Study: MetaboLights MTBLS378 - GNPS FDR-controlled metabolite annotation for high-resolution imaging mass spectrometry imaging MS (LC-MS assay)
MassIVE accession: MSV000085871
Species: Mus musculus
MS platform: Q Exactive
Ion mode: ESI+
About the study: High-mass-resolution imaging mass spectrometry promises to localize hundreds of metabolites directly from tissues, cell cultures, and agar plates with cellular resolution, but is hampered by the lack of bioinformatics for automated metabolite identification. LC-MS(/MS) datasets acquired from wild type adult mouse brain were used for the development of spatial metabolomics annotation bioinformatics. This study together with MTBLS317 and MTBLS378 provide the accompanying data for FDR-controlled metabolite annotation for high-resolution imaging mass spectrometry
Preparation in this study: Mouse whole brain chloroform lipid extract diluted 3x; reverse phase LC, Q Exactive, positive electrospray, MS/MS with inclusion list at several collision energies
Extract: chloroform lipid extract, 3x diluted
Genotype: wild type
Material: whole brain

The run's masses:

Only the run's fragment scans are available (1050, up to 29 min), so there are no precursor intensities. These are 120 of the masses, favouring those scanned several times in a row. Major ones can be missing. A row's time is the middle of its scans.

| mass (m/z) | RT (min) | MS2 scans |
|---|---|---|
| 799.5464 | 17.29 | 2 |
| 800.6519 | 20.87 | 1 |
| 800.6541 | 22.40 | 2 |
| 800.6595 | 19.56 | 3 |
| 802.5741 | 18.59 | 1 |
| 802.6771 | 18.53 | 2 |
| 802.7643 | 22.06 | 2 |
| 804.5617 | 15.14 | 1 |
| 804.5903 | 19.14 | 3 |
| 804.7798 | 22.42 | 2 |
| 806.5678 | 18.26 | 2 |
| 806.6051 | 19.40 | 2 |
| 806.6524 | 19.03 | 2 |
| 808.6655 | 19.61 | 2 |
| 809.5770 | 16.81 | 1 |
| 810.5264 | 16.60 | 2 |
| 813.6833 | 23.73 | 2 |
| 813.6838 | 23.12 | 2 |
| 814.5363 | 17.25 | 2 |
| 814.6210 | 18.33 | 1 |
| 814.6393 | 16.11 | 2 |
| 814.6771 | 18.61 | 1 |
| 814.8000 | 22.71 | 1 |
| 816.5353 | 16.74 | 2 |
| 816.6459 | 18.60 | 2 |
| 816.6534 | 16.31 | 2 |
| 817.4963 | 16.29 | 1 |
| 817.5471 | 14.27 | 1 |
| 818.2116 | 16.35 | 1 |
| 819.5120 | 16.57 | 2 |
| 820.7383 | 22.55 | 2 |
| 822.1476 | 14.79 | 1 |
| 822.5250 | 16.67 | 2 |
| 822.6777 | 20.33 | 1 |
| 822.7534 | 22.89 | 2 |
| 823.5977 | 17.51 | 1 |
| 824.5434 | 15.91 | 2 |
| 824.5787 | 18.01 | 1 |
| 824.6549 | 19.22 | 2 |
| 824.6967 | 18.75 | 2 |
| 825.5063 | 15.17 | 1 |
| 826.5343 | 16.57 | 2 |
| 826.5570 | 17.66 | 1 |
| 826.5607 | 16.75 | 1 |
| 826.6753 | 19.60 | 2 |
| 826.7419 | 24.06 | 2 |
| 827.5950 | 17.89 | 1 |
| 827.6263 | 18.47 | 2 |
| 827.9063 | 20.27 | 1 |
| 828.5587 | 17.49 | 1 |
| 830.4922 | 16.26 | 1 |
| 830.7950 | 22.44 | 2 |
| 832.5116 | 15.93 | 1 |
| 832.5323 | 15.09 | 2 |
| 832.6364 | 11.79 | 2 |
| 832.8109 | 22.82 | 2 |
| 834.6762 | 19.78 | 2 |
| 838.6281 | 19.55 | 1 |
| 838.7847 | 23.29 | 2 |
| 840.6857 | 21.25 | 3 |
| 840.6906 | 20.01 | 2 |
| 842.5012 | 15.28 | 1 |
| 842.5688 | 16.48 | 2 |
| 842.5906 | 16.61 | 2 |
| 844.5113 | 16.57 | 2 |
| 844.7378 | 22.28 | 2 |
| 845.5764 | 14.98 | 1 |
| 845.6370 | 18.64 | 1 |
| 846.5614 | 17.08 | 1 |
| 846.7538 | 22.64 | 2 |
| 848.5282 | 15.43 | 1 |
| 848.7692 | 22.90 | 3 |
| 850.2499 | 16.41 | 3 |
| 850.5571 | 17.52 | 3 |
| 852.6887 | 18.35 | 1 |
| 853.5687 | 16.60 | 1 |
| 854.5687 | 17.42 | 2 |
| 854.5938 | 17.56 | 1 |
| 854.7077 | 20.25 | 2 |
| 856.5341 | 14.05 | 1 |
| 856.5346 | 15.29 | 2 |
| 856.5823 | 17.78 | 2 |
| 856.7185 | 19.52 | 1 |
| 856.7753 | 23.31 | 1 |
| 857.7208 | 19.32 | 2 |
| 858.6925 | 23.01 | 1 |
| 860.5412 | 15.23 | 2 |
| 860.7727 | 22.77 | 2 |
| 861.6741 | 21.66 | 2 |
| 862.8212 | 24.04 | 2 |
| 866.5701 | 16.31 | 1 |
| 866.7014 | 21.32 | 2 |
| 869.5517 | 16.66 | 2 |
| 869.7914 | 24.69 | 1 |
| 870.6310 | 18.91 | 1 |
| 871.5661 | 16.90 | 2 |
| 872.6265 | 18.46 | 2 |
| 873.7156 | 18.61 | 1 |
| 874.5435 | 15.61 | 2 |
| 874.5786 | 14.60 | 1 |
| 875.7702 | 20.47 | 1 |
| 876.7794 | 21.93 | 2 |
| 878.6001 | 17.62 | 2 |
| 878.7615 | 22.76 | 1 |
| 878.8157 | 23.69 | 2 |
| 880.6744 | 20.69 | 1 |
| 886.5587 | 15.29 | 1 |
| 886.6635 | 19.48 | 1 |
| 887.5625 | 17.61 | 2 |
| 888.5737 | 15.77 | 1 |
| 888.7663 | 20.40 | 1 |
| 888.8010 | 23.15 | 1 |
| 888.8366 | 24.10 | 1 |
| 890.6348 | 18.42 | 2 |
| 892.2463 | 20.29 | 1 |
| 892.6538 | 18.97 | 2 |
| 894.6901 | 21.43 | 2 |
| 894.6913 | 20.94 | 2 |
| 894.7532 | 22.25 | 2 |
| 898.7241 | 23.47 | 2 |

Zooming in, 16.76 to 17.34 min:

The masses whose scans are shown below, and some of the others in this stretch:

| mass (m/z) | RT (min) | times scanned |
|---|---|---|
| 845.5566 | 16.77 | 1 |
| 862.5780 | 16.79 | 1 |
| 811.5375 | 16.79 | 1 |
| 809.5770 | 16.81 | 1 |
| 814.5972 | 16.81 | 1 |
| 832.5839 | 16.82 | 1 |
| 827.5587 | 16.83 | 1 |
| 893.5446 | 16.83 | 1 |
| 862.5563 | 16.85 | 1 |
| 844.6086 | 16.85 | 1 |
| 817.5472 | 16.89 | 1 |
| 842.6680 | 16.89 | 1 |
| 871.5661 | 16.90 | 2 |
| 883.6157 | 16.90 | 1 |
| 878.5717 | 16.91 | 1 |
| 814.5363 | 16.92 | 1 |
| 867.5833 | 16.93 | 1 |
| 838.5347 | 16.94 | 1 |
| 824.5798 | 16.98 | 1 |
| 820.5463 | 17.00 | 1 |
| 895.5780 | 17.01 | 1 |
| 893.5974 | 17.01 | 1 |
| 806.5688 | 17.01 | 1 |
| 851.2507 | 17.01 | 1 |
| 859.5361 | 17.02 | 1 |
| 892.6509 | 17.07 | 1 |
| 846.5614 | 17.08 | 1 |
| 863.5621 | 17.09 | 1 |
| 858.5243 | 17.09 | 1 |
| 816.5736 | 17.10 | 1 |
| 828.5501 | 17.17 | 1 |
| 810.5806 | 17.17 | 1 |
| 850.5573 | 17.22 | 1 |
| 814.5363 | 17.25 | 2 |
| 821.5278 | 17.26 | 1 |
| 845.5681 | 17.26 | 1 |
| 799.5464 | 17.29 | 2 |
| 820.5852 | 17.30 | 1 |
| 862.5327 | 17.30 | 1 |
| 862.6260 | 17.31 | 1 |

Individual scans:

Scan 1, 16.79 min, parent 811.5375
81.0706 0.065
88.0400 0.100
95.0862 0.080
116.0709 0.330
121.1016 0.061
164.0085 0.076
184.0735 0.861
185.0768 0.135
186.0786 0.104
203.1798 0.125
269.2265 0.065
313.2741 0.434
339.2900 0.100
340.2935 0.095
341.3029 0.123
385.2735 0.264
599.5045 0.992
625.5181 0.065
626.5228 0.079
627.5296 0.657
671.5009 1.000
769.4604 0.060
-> Small ions: 121.1016 C9H13+, 116.0709 C5H10NO2+.

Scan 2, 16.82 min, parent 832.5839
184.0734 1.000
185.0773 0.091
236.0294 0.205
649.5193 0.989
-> [M+H]+ of PC 40:7, C48H82NO8P (rule-based lipid annotation).
Peak formulas, by exact mass: 649.5193 = C43H69O4+ (C5H14NO4P lost)

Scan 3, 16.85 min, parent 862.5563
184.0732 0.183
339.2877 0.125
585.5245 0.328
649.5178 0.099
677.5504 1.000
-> phosphatidylserine; PS 42:7; C48H80NO10P; [M+H]+. Only the total of carbons and double bonds is known.
Peak formulas, by exact mass: 677.5504 = C45H73O4+ (C3H8NO6P lost); 585.5245 = C39H69O3+

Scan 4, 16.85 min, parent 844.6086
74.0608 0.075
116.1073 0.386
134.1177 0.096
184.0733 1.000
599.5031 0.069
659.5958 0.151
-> Small ions: 134.1177 C6H16NO2+, 116.1073 C6H14NO+.

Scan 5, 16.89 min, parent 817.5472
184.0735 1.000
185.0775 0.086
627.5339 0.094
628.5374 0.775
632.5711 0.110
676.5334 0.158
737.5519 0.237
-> Best ion formula, uncertain: C46H78N2O8P+. Another ion of the same compound would help confirm this.
Peak formulas, by exact mass: 627.5339 = C41H71O4+ (C5H7N2O4P lost)

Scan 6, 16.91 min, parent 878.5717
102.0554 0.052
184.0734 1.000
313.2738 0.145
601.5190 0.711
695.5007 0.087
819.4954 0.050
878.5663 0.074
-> Lipid: PI 36:3 (C45H81O13P, [M+NH4]+).
Peak formulas, by exact mass: 878.5663 = C45H85NO13P+ (precursor); 695.5007 = C40H72O7P+ (C5H13NO6 lost); 601.5190 = C39H69O4+; 313.2738 = C19H37O3+; 102.0554 = C4H8NO2+

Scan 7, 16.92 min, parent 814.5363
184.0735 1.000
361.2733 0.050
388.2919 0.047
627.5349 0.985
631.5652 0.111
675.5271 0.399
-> Best ion formula, uncertain: C47H77NO8P+.
Peak formulas, by exact mass: 627.5349 = C41H71O4+ (C6H6NO4P lost); 361.2733 = C23H37O3+

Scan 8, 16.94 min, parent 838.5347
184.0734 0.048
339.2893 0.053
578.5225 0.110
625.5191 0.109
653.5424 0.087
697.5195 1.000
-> phosphatidylethanolamine; PE 44:11; C49H76NO8P; [M+H]+.
Peak formulas, by exact mass: 697.5195 = C47H69O4+ (C2H8NO4P lost); 625.5191 = C41H69O4+; 339.2893 = C21H39O3+

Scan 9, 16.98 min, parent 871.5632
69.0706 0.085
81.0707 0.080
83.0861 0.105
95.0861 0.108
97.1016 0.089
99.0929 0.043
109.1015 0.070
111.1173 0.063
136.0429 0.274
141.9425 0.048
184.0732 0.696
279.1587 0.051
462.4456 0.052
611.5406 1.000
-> Small ions: 109.1015 C8H13+, 97.1016 C7H13+.

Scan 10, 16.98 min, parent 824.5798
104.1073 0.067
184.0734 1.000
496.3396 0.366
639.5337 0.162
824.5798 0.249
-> Probably PC 38:5;O, C46H82NO9P, as [M+H]+.
Peak formulas, by exact mass: 824.5798 = C46H83NO9P+ (precursor); 496.3396 = C24H51NO7P+; 104.1073 = C5H14NO+

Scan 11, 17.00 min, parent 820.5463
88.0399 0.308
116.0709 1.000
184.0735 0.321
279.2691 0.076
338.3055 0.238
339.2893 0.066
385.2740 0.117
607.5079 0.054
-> Tentatively the lipid PS O-40:7 (C46H78NO9P, [M+H]+).
Peak formulas, by exact mass: 607.5079 = C41H67O3+; 385.2740 = C25H37O3+; 339.2893 = C21H39O3+; 338.3055 = C21H40NO2+; 116.0709 = C5H10NO2+; 88.0399 = C3H6NO2+

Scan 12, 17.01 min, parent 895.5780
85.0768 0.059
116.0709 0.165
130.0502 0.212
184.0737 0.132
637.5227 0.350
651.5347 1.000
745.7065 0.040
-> Small ions: 130.0502 C5H8NO3+, 116.0709 C5H10NO2+.

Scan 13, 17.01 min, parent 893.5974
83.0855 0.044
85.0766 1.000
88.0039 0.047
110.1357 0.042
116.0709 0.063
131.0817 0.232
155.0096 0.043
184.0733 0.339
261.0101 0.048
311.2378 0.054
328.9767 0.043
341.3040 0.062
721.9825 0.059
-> Small ions: 131.0817 C5H11N2O2+, 116.0709 C5H10NO2+.

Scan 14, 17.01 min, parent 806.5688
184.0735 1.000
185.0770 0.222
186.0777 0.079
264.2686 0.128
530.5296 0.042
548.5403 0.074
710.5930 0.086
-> phosphatidylcholine; PC 38:6; C46H80NO8P; [M+H]+. Only the total of carbons and double bonds is known.
Peak formulas, by exact mass: 548.5403 = C36H70NO2+; 530.5296 = C36H68NO+; 264.2686 = C18H34N+

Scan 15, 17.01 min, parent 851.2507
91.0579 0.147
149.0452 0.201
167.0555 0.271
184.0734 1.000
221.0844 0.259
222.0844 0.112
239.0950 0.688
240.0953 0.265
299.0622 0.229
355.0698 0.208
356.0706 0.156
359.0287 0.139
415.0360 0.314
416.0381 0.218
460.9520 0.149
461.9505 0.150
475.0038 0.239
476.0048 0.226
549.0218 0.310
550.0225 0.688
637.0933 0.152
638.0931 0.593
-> Small ions: 149.0452 C6H5N4O+.

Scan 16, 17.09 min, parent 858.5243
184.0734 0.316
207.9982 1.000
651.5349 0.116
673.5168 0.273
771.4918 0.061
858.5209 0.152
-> Likely formula C46H78NO10P ([M+Na]+, ion C46H78NNaO10P+).
Peak formulas, by exact mass: 858.5209 = C46H78NNaO10P+ (precursor); 771.4918 = C43H73NaO8P+ (C3H5NO2 lost); 651.5349 = C43H71O4+; 207.9982 = C3H8NNaO6P+

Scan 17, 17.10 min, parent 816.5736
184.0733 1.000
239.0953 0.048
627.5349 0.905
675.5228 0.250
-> phosphatidylglycerol (or its isomer BMP); PG 38:4; C44H79O10P; [M+NH4]+.
Peak formulas, by exact mass: 627.5349 = C41H71O4+

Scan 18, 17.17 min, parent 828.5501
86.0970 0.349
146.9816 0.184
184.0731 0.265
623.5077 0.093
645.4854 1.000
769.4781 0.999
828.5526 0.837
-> Likely formula C46H80NO8P ([M+Na]+, ion C46H80NNaO8P+).
Peak formulas, by exact mass: 828.5526 = C46H80NNaO8P+ (precursor); 769.4781 = C43H71NaO8P+ (C3H9N lost); 146.9816 = C2H5NaO4P+; 86.0970 = C5H12N+

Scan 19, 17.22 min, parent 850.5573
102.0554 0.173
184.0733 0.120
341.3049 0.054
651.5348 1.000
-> [M+H]+ of C47H80NO10P; a weak lead is CCC=CCC=CCC=CCC=CCC=CCC=CCCC(=O)OC(COC(=O)CCCCCCCCCCCCCCCCC)COP(=O)(O)OCCNCC(=O)O or something close to it.
Peak formulas, by exact mass: 651.5348 = C43H71O4+ (C4H10NO6P lost); 341.3049 = C21H41O3+; 102.0554 = C4H8NO2+

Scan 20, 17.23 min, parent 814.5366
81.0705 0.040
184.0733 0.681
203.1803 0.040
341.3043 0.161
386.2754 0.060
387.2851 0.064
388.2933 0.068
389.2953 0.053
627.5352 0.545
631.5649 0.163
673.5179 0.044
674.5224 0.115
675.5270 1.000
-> Best ion formula, uncertain: C47H77NO8P+.
Peak formulas, by exact mass: 673.5179 = C45H69O4+ (C2H8NO4P lost); 627.5352 = C41H71O4+ (C6H6NO4P lost); 341.3043 = C21H41O3+; 81.0705 = C6H9+

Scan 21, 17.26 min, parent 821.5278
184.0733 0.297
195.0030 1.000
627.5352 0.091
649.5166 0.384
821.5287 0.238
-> Best ion formula, uncertain: C44H79NaO10P+.
Peak formulas, by exact mass: 821.5287 = C44H79NaO10P+ (precursor); 627.5352 = C41H71O4+ (C3H8NaO6P lost); 195.0030 = C3H9NaO6P+

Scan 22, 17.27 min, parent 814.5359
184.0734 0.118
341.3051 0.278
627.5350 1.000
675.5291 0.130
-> Best ion formula, uncertain: C47H77NO8P+.
Peak formulas, by exact mass: 627.5350 = C41H71O4+ (C6H6NO4P lost); 341.3051 = C21H41O3+

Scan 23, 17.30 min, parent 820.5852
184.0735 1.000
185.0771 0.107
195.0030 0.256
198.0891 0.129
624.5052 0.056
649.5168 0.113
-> Best ion formula, uncertain: C47H83NO8P+.
Peak formulas, by exact mass: 198.0891 = C6H17NO4P+

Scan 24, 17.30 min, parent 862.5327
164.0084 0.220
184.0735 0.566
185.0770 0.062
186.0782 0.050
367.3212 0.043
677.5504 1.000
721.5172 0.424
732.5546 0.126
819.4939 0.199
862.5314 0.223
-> Best ion formula, uncertain: C49H78NNaO8P+. Another ion of the same compound would help confirm this.
Peak formulas, by exact mass: 862.5314 = C49H78NNaO8P+ (precursor); 819.4939 = C47H73NaO8P+ (C2H5N lost); 677.5504 = C45H73O4+ (C4H5NNaO4P lost); 367.3212 = C23H43O3+; 164.0084 = C2H8NNaO4P+

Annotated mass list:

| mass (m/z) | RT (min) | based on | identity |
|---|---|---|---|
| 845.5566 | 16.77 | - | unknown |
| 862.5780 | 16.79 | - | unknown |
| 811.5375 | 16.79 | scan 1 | unknown |
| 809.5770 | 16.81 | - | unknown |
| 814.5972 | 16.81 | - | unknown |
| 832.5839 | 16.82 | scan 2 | PC 40:7, C48H82NO8P [M+H]+ |
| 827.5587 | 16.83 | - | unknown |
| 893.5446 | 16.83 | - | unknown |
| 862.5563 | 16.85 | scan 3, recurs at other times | PS 42:7, C48H80NO10P [M+H]+ (perhaps background, or a peak's tail) |
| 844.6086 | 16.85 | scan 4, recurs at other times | unknown (perhaps background, or a peak's tail) |
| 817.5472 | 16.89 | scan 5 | tentatively C46H78N2O8P+ |
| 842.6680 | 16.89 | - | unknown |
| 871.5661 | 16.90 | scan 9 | unknown |
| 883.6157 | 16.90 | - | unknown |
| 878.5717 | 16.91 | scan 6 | PI 36:3, C45H81O13P [M+NH4]+ |
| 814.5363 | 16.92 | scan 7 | tentatively C47H77NO8P+ |
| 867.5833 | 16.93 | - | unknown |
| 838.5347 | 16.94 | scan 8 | PE 44:11, C49H76NO8P [M+H]+ |
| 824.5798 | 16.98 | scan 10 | likely PC 38:5;O, C46H82NO9P [M+H]+ |
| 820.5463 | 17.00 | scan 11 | tentatively PS O-40:7, C46H78NO9P [M+H]+ |
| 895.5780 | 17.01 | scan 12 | unknown |
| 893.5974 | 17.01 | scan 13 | unknown |
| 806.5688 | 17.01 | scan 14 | PC 38:6, C46H80NO8P [M+H]+ |
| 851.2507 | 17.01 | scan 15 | unknown |
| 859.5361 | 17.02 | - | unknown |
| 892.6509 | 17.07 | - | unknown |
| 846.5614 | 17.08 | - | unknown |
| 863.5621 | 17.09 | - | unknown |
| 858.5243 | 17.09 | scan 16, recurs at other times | probably C46H78NO10P [M+Na]+ (perhaps background, or a peak's tail) |
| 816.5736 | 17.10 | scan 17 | PG 38:4 or its isomer BMP, C44H79O10P [M+NH4]+ |
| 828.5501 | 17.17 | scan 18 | probably C46H80NO8P [M+Na]+ |
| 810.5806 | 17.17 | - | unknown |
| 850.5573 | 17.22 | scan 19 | tentatively CCC=CCC=CCC=CCC=CCC=CCC=CCCC(=O)OC(COC(=O)CCCCCCCCCCCCCCCCC)COP(=O)(O)OCCNCC(=O)O or an isomer, C47H80NO10P [M+H]+ |
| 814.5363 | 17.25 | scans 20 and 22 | tentatively C47H77NO8P+ |
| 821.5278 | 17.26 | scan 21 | tentatively C44H79NaO10P+ |
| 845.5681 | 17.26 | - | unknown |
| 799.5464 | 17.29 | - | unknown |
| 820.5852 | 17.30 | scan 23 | tentatively C47H83NO8P+ |
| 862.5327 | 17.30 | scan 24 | tentatively C49H78NNaO8P+ |
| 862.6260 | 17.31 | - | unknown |